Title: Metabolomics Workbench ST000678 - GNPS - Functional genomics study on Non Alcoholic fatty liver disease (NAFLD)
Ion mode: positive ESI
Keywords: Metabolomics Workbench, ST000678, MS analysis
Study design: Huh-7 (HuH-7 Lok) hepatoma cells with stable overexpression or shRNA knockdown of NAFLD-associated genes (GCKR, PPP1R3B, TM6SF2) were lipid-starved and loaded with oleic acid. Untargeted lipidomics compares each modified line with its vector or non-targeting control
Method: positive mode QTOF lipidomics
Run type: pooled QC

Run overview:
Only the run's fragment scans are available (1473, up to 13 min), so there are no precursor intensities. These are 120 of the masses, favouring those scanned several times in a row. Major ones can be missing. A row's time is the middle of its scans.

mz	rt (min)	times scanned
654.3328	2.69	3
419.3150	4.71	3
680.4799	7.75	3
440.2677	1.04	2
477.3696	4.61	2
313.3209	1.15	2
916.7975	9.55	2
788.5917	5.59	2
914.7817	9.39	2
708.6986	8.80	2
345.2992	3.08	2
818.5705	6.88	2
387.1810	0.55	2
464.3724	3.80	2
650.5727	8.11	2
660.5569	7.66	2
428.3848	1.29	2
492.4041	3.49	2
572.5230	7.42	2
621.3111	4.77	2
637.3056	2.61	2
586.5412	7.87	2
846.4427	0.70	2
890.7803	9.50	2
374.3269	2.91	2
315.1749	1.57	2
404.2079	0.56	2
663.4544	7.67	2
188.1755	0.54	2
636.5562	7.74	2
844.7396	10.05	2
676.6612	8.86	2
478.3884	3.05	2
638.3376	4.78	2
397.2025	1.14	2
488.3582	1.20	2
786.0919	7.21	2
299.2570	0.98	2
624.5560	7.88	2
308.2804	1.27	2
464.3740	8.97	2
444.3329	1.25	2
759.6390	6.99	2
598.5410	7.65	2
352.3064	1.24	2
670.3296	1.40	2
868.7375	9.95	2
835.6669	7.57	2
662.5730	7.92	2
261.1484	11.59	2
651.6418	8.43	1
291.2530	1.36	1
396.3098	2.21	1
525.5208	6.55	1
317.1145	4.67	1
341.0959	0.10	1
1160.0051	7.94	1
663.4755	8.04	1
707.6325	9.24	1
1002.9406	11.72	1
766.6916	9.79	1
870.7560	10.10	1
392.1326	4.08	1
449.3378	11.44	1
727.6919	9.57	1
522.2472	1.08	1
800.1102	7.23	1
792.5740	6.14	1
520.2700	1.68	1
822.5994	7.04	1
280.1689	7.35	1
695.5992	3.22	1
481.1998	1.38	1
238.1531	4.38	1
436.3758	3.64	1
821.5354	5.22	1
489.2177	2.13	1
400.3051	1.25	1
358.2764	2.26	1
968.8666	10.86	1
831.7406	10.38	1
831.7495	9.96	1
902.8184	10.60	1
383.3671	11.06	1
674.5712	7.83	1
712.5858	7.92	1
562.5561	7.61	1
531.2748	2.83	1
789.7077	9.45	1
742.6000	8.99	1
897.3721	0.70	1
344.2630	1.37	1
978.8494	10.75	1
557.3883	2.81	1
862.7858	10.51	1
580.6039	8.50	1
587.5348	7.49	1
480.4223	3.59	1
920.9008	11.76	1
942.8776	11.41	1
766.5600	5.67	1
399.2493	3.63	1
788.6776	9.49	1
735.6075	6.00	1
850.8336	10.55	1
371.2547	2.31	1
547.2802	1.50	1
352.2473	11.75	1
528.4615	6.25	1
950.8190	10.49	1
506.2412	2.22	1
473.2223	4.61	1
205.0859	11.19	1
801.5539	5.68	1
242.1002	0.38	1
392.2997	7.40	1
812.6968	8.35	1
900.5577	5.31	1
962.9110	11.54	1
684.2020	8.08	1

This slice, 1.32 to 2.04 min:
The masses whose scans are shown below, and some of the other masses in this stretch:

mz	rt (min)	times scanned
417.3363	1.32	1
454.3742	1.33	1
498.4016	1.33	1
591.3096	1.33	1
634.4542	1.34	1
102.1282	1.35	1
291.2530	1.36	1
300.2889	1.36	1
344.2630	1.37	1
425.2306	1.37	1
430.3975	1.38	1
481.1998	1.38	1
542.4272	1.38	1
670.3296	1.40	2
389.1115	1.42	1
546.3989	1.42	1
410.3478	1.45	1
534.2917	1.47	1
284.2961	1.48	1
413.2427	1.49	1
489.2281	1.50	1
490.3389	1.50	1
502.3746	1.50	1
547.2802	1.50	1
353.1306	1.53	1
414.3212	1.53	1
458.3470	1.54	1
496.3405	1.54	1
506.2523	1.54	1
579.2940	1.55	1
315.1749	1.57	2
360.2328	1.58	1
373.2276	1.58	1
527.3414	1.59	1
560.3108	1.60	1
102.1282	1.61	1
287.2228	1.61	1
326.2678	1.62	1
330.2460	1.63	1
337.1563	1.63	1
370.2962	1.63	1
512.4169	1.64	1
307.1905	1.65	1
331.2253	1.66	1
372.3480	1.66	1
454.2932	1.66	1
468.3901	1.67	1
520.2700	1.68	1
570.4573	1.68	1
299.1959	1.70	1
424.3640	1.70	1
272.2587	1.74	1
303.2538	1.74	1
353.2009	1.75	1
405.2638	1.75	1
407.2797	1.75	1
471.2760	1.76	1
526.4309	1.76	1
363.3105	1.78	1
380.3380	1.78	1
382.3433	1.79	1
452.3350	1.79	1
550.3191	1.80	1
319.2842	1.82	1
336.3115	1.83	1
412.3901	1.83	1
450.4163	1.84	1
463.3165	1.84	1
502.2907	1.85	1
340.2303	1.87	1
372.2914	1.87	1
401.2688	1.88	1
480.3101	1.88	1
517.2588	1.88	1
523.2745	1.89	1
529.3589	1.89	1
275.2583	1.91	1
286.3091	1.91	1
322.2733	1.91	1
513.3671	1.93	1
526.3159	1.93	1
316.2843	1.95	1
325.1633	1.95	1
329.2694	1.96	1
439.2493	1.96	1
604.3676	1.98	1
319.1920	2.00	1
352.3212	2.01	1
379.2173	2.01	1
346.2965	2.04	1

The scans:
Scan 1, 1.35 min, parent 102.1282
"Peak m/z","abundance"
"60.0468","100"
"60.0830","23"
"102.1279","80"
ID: Tentative composition C6H16N+.

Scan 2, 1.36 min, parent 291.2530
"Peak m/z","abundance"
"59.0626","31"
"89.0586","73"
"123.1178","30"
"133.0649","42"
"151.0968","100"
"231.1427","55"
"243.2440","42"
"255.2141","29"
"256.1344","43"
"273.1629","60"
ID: Tentative composition C16H35O4+. This scan alone may not settle the call.

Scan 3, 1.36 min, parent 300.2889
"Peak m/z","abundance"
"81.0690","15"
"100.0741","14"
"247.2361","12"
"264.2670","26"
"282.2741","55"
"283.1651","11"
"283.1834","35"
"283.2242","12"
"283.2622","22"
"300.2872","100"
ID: Losses from the precursor: NH3 to 283.2622, 2 H2O to 264.2670. Low-mass fragments fit 81.0690 C6H9+. No confident formula. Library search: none.

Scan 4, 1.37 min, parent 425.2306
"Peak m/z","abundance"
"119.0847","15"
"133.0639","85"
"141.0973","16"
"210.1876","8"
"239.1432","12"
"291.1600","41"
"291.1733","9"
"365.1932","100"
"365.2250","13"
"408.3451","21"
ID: Low-mass fragments fit 119.0847 C9H11+. No confident formula. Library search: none.

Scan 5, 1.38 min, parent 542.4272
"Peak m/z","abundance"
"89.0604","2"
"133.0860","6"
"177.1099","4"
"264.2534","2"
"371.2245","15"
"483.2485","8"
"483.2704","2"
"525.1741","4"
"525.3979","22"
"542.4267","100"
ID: Ion formula C27H60NO9+; adduct and structure open. This scan alone may not settle the call.

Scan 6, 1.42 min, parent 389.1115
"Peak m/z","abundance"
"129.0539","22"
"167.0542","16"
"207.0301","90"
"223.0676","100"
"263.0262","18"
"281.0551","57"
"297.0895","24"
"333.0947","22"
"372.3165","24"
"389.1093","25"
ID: Likely siloxane background ion. This scan alone may not settle the call.

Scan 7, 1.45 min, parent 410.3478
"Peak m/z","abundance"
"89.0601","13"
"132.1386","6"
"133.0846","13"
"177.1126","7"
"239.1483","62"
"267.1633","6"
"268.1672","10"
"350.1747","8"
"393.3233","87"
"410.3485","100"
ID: Ion formula C21H48NO6+; adduct and structure open. This scan alone may not settle the call.

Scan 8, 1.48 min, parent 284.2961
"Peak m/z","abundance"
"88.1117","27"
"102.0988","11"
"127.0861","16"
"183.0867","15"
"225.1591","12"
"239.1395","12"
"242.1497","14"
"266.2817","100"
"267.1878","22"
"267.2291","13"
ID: Low-mass fragments fit 88.1117 C5H14N+. No confident formula. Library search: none.

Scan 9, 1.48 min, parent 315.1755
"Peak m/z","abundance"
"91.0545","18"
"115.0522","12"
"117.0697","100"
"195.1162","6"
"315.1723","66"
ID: Tentative composition C23H23O+.
Peak assignments:
- 91.0545 C7H7+
- 117.0697 C9H9+ loss of C14H14O
- 195.1162 C15H15+ loss of C8H8O
- 315.1723 C23H23O+ (precursor)

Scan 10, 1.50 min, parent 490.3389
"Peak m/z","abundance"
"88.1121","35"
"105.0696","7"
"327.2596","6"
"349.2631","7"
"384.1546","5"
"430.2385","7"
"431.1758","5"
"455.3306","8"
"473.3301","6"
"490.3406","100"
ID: Low-mass fragments fit 105.0696 C8H9+, 88.1121 C5H14N+. No confident formula. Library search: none.

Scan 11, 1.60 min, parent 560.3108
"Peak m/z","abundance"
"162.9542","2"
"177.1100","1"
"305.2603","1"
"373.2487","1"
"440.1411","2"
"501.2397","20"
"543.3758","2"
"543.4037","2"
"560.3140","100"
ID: Tentatively the lipid LPC 18:1 (C26H52NO7P, [M+K]+). This scan alone may not settle the call.
Peak assignments:
- 501.2397 C23H43KO7P+ loss of C3H9N
- 560.3140 C26H52KNO7P+ (precursor)

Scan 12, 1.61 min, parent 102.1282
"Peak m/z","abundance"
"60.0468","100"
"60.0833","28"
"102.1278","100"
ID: Tentative composition C6H16N+.

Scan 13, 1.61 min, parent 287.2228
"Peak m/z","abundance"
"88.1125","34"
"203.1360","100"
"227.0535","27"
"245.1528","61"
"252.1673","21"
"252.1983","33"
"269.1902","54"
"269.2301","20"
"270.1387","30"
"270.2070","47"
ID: Tentative composition C16H31O4+. This scan alone may not settle the call.

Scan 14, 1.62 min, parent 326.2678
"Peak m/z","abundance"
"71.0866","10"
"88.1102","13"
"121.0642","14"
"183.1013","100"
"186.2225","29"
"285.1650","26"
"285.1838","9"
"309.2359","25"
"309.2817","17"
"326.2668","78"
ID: Formula candidates: C19H36NO3+, score 0.19. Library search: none.

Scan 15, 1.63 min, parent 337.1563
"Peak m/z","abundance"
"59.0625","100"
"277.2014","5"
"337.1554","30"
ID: Tentative composition C23H22NaO+. This ion alone may not settle the call. Some main peaks are unassigned, so the spectrum may be mixed.

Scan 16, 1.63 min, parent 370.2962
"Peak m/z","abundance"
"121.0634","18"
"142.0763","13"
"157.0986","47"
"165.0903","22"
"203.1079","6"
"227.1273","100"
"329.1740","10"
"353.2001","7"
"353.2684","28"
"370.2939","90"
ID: C21H40NO4+; most likely C21H36O4 as [M+NH4]+. No structure assigned. This scan alone may not settle the call.
Ranked candidates for C21H36O4 [M+NH4]+:
- 35% CCCCCCC(C)(C)c1ccc(OCCOCCOCCO)cc1
- 65% something else
Peak assignments:
- 165.0903 C10H13O2+
- 227.1273 C12H19O4+ loss of C9H21N
- 353.2684 C21H37O4+ loss of NH3
- 370.2939 C21H40NO4+ (precursor)

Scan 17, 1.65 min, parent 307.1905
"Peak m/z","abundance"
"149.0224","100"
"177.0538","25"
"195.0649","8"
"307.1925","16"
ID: [M+H]+ of C18H26O4; a weak lead is 2-O-(3-methylbutyl) 1-O-pentyl benzene-1,2-dicarboxylate, CCCCCOC(=O)c1ccccc1C(=O)OCCC(C)C or something close to it.
Peak assignments:
- 149.0224 C8H5O3+ loss of C10H22O
- 177.0538 C10H9O3+ loss of C8H18O
- 195.0649 C10H11O4+ loss of C8H16
- 307.1925 C18H27O4+ (precursor)

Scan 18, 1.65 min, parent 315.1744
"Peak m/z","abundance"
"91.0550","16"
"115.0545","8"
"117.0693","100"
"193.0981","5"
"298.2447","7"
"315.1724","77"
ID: Tentative composition C23H23O+. This ion alone may not settle the call.
Peak assignments:
- 91.0550 C7H7+
- 115.0545 C9H7+
- 117.0693 C9H9+ loss of C14H14O
- 315.1724 C23H23O+ (precursor)

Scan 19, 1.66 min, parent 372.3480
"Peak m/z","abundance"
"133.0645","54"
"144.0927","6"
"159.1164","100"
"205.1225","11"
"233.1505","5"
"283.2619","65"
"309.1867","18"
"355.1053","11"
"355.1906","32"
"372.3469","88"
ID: Likely 2-hexadecanoyloxyethyl-(2-hydroxyethyl)-dimethylazanium, CCCCCCCCCCCCCCCC(=O)OCC[N+](C)(C)CCO or a close isomer (C22H46NO3, [M]+).
Peak assignments:
- 159.1164 C12H15+
- 283.2619 C18H35O2+ loss of C4H11NO
- 372.3469 C22H46NO3+ (precursor)

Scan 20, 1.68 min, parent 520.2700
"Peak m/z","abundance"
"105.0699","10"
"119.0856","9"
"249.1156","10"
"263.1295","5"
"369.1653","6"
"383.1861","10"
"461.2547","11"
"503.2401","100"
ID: Tentative composition C31H38NO6+.
Peak assignments:
- 105.0699 C8H9+
- 119.0856 C9H11+
- 383.1861 C23H27O5+ loss of C8H11NO
- 461.2547 C29H35NO4+•
- 503.2401 C31H35O6+ loss of NH3

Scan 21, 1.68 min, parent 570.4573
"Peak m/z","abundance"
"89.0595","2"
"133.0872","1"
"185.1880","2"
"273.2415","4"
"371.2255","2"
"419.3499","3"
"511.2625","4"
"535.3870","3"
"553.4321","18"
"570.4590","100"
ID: Losses from the precursor: NH3 to 553.4321. Low-mass fragments fit 89.0595 C4H9O2+. No confident formula. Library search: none.

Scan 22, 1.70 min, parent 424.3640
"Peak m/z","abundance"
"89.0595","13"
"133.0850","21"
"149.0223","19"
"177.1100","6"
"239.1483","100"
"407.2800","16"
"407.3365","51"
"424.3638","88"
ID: Likely Laureth-5, CCCCCCCCCCCCOCCOCCOCCOCCOCCO or a close isomer (C22H46O6, [M+NH4]+). Class: Organooxygen compounds.
Peak assignments:
- 239.1483 C10H23O6+ loss of C12H27N
- 407.3365 C22H47O6+ loss of NH3
- 424.3638 C22H50NO6+ (precursor)

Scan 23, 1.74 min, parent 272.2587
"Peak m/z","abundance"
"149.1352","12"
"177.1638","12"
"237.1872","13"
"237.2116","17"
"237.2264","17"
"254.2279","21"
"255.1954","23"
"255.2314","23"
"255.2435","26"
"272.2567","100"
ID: Tentative composition C16H34NO2+.

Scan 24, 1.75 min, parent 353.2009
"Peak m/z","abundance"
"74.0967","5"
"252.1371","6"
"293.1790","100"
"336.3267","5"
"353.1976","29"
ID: Losses from the precursor: C2H4O2 to 293.1790. Low-mass fragments fit 74.0967 C4H12N+. No confident formula. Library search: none.

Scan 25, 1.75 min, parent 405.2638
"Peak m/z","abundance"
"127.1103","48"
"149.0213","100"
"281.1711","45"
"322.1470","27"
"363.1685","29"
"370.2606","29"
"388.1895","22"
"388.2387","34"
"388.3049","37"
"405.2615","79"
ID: Tentative composition C24H37O5+. This scan alone may not settle the call.

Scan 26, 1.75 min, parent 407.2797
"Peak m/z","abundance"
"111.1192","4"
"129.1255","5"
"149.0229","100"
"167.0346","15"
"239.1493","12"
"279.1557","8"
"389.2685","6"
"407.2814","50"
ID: C24H39O5+; most likely C24H38O5 as [M+H]+. No structure assigned. Class: Benzene and substituted derivatives. This scan alone may not settle the call.
Peak assignments:
- 149.0229 C8H5O3+
- 167.0346 C8H7O4+
- 389.2685 C24H37O4+ loss of H2O
- 407.2814 C24H39O5+ (precursor)

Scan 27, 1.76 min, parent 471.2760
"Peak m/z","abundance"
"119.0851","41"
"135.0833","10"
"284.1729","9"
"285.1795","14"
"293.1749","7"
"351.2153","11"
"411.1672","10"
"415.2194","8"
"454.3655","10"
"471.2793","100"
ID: Low-mass fragments fit 119.0851 C9H11+. No confident formula. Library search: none.

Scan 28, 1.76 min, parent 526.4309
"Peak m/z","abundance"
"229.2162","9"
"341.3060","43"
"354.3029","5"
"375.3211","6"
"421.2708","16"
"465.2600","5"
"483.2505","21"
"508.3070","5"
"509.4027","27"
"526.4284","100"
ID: Tentative composition C27H60NO8+. This scan alone may not settle the call.

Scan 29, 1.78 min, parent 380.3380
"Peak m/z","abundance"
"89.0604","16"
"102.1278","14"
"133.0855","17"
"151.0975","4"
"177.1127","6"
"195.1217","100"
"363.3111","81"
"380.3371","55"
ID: Likely 3,6,9,12-Tetraoxatetracosan-1-ol, CCCCCCCCCCCCOCCOCCOCCOCCO or a close isomer (C20H42O5, [M+NH4]+). Class: Organooxygen compounds.
Peak assignments:
- 195.1217 C8H19O5+ loss of C12H27N
- 363.3111 C20H43O5+ loss of NH3
- 380.3371 C20H46NO5+ (precursor)

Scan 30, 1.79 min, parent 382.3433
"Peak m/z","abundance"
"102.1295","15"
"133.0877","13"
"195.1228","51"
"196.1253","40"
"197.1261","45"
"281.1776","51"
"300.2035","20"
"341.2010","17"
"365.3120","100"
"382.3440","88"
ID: No confident formula. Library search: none.

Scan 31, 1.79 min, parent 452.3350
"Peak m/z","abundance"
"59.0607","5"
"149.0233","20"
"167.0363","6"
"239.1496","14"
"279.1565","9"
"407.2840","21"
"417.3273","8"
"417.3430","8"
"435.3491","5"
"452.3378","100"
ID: Low-mass fragments fit 59.0607 C2H7N2+. No confident formula. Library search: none.

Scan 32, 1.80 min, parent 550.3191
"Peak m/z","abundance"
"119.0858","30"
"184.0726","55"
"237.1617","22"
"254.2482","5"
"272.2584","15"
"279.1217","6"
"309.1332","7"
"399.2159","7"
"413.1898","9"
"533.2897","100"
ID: Losses from the precursor: NH3 to 533.2897. Low-mass fragments fit 119.0858 C9H11+. No confident formula. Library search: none.

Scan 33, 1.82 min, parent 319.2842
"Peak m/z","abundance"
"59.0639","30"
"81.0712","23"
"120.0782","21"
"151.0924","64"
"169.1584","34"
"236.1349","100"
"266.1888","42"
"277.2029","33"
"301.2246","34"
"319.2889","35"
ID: Ion formula C18H39O4+; adduct and structure open. This scan alone may not settle the call.

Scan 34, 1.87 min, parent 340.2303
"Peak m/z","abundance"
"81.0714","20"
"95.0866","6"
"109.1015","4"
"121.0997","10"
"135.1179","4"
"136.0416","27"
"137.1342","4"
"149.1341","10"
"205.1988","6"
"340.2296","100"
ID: Low-mass fragments fit 109.1015 C8H13+. No confident formula. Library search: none.

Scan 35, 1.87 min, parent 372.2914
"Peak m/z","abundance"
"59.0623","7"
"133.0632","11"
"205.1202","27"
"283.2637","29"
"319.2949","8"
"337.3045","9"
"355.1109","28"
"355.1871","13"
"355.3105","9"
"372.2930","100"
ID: No confident formula. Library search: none.

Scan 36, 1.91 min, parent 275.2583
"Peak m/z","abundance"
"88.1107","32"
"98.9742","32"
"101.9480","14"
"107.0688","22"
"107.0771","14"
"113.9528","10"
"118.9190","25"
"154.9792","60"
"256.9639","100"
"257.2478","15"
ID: Tentative composition C16H35O3+. This scan alone may not settle the call.

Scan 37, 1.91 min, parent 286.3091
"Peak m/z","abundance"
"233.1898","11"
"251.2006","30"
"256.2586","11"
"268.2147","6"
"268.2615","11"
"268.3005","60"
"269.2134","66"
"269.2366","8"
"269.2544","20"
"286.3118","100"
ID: Tentative composition C18H40NO+. This scan alone may not settle the call.

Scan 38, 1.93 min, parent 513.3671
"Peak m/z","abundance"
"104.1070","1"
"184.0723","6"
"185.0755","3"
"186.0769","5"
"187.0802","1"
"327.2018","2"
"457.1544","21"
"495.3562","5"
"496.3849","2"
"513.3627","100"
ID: Losses from the precursor: H2O to 495.3562. Low-mass fragments fit 104.1070 C5H14NO+. No confident formula. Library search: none.

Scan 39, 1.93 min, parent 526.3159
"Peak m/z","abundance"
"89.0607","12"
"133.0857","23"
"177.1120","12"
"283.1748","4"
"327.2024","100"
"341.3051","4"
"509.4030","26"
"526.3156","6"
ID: Tentative composition C24H49NO9P+.

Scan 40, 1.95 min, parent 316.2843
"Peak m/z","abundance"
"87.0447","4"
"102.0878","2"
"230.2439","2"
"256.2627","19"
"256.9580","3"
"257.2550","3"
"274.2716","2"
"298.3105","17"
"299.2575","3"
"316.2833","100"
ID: Tentative composition C18H38NO3+. This ion alone may not settle the call.

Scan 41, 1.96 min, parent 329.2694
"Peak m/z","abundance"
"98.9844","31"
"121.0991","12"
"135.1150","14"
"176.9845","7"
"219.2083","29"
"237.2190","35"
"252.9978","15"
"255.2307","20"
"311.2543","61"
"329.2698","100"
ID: Tentative composition C19H37O4+. This scan alone may not settle the call.

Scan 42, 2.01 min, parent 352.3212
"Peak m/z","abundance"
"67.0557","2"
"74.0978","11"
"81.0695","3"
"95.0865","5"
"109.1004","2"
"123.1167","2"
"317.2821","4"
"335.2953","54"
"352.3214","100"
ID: Ion formula C22H42NO2+; adduct and structure open. This scan alone may not settle the call.
Peak assignments:
- 81.0695 C6H9+
- 109.1004 C8H13+
- 123.1167 C9H15+
- 317.2821 C22H37O+ loss of H2O + NH3
- 335.2953 C22H39O2+ loss of NH3
- 352.3214 C22H42NO2+ (precursor)

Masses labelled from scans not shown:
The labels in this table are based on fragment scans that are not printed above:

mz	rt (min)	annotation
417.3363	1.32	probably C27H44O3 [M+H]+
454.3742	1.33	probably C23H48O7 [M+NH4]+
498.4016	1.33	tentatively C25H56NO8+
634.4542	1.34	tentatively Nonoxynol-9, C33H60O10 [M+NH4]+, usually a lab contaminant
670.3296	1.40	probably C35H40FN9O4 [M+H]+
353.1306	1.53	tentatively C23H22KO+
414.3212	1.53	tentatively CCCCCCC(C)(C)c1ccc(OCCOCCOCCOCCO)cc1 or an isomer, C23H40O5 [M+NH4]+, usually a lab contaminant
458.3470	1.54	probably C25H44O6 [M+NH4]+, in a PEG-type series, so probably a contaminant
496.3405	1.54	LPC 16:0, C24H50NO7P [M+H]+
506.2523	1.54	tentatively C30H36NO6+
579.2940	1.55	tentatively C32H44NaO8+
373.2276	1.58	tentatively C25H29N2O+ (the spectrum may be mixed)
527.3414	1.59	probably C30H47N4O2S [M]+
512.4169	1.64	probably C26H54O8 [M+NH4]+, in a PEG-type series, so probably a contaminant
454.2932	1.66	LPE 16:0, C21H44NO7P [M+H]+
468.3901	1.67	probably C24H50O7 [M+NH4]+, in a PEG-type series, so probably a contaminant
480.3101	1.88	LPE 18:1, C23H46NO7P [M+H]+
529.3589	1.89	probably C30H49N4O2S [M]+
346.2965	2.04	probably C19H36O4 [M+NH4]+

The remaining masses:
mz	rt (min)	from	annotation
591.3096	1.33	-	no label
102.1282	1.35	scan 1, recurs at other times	tentatively C6H16N+ (perhaps background, or a peak's tail)
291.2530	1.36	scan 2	tentatively C16H35O4+
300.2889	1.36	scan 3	no label
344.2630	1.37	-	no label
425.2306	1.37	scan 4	no label
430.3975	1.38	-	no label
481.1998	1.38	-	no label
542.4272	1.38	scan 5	probably C27H60NO9+
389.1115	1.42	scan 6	probably a siloxane background ion
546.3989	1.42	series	likely an ethoxylated polymer, in a series with steps of C2H4O
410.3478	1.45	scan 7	probably C21H48NO6+
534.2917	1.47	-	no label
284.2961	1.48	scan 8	no label
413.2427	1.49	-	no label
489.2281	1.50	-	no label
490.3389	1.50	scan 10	no label
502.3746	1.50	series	likely an ethoxylated polymer, in a series with steps of C2H4O
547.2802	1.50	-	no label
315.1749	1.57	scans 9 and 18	tentatively C23H23O+
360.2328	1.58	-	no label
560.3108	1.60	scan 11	tentatively LPC 18:1, C26H52NO7P [M+K]+
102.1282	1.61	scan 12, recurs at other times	tentatively C6H16N+ (perhaps background, or a peak's tail)
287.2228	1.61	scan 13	tentatively C16H31O4+
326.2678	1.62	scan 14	no label
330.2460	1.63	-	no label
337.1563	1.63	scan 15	tentatively C23H22NaO+ (the spectrum may be mixed)
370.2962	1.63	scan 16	probably C21H36O4 [M+NH4]+, in a PEG-type series, so probably a contaminant
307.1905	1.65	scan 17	tentatively 2-O-(3-methylbutyl) 1-O-pentyl benzene-1,2-dicarboxylate or an isomer, C18H26O4 [M+H]+, usually a lab contaminant
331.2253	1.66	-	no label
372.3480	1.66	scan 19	likely 2-hexadecanoyloxyethyl-(2-hydroxyethyl)-dimethylazanium or an isomer, C22H46NO3 [M]+
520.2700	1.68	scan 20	tentatively C31H38NO6+
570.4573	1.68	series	likely an ethoxylated polymer, in a series with steps of C2H4O
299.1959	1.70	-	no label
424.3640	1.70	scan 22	likely Laureth-5 or an isomer, C22H46O6 [M+NH4]+, usually a lab contaminant
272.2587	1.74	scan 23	tentatively C16H34NO2+
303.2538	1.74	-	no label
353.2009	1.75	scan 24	no label
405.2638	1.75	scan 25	tentatively C24H37O5+
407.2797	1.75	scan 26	probably C24H38O5 [M+H]+
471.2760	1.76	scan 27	no label
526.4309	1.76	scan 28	tentatively C27H60NO8+, in a PEG-type series, so probably a contaminant
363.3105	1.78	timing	probably [M+H]+ of the molecule that gives 380.3380 (likely 3,6,9,12-Tetraoxatetracosan-1-ol or an isomer), usually a lab contaminant
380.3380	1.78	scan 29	likely 3,6,9,12-Tetraoxatetracosan-1-ol or an isomer, C20H42O5 [M+NH4]+, usually a lab contaminant
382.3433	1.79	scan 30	no label
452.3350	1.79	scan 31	no label
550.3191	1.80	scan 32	no label
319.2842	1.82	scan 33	probably C18H39O4+
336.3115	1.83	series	likely an ethoxylated polymer, in a series with steps of C2H4O
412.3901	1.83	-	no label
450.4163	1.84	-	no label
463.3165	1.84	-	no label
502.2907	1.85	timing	probably [M+Na]+ of the molecule that gives 480.3101 (LPE 18:1)
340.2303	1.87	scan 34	no label
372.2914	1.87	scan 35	no label
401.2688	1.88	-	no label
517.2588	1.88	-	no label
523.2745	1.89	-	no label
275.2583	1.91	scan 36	tentatively C16H35O3+
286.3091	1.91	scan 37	tentatively C18H40NO+
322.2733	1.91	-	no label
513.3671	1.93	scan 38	no label
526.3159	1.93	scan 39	tentatively C24H49NO9P+
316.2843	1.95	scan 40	tentatively C18H38NO3+
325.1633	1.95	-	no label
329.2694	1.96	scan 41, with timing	probably [M+H]+ of the molecule that gives 346.2965 (C19H36O4)
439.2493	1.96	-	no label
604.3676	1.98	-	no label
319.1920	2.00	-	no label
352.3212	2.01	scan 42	probably C22H42NO2+
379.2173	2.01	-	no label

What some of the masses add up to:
- At 1.78 min, 2 masses probably come from one molecule, likely 3,6,9,12-Tetraoxatetracosan-1-ol or an isomer (C20H42O5), usually a lab contaminant: 380.3380 [M+NH4]+ and 363.3105 [M+H]+.
- At 1.88 min, 2 masses probably come from one molecule, LPE 18:1 (C23H46NO7P): 480.3101 [M+H]+ and 502.2907 [M+Na]+.
- At 2.04 min, 2 masses probably come from one molecule, C19H36O4: 346.2965 [M+NH4]+ and 329.2694 [M+H]+.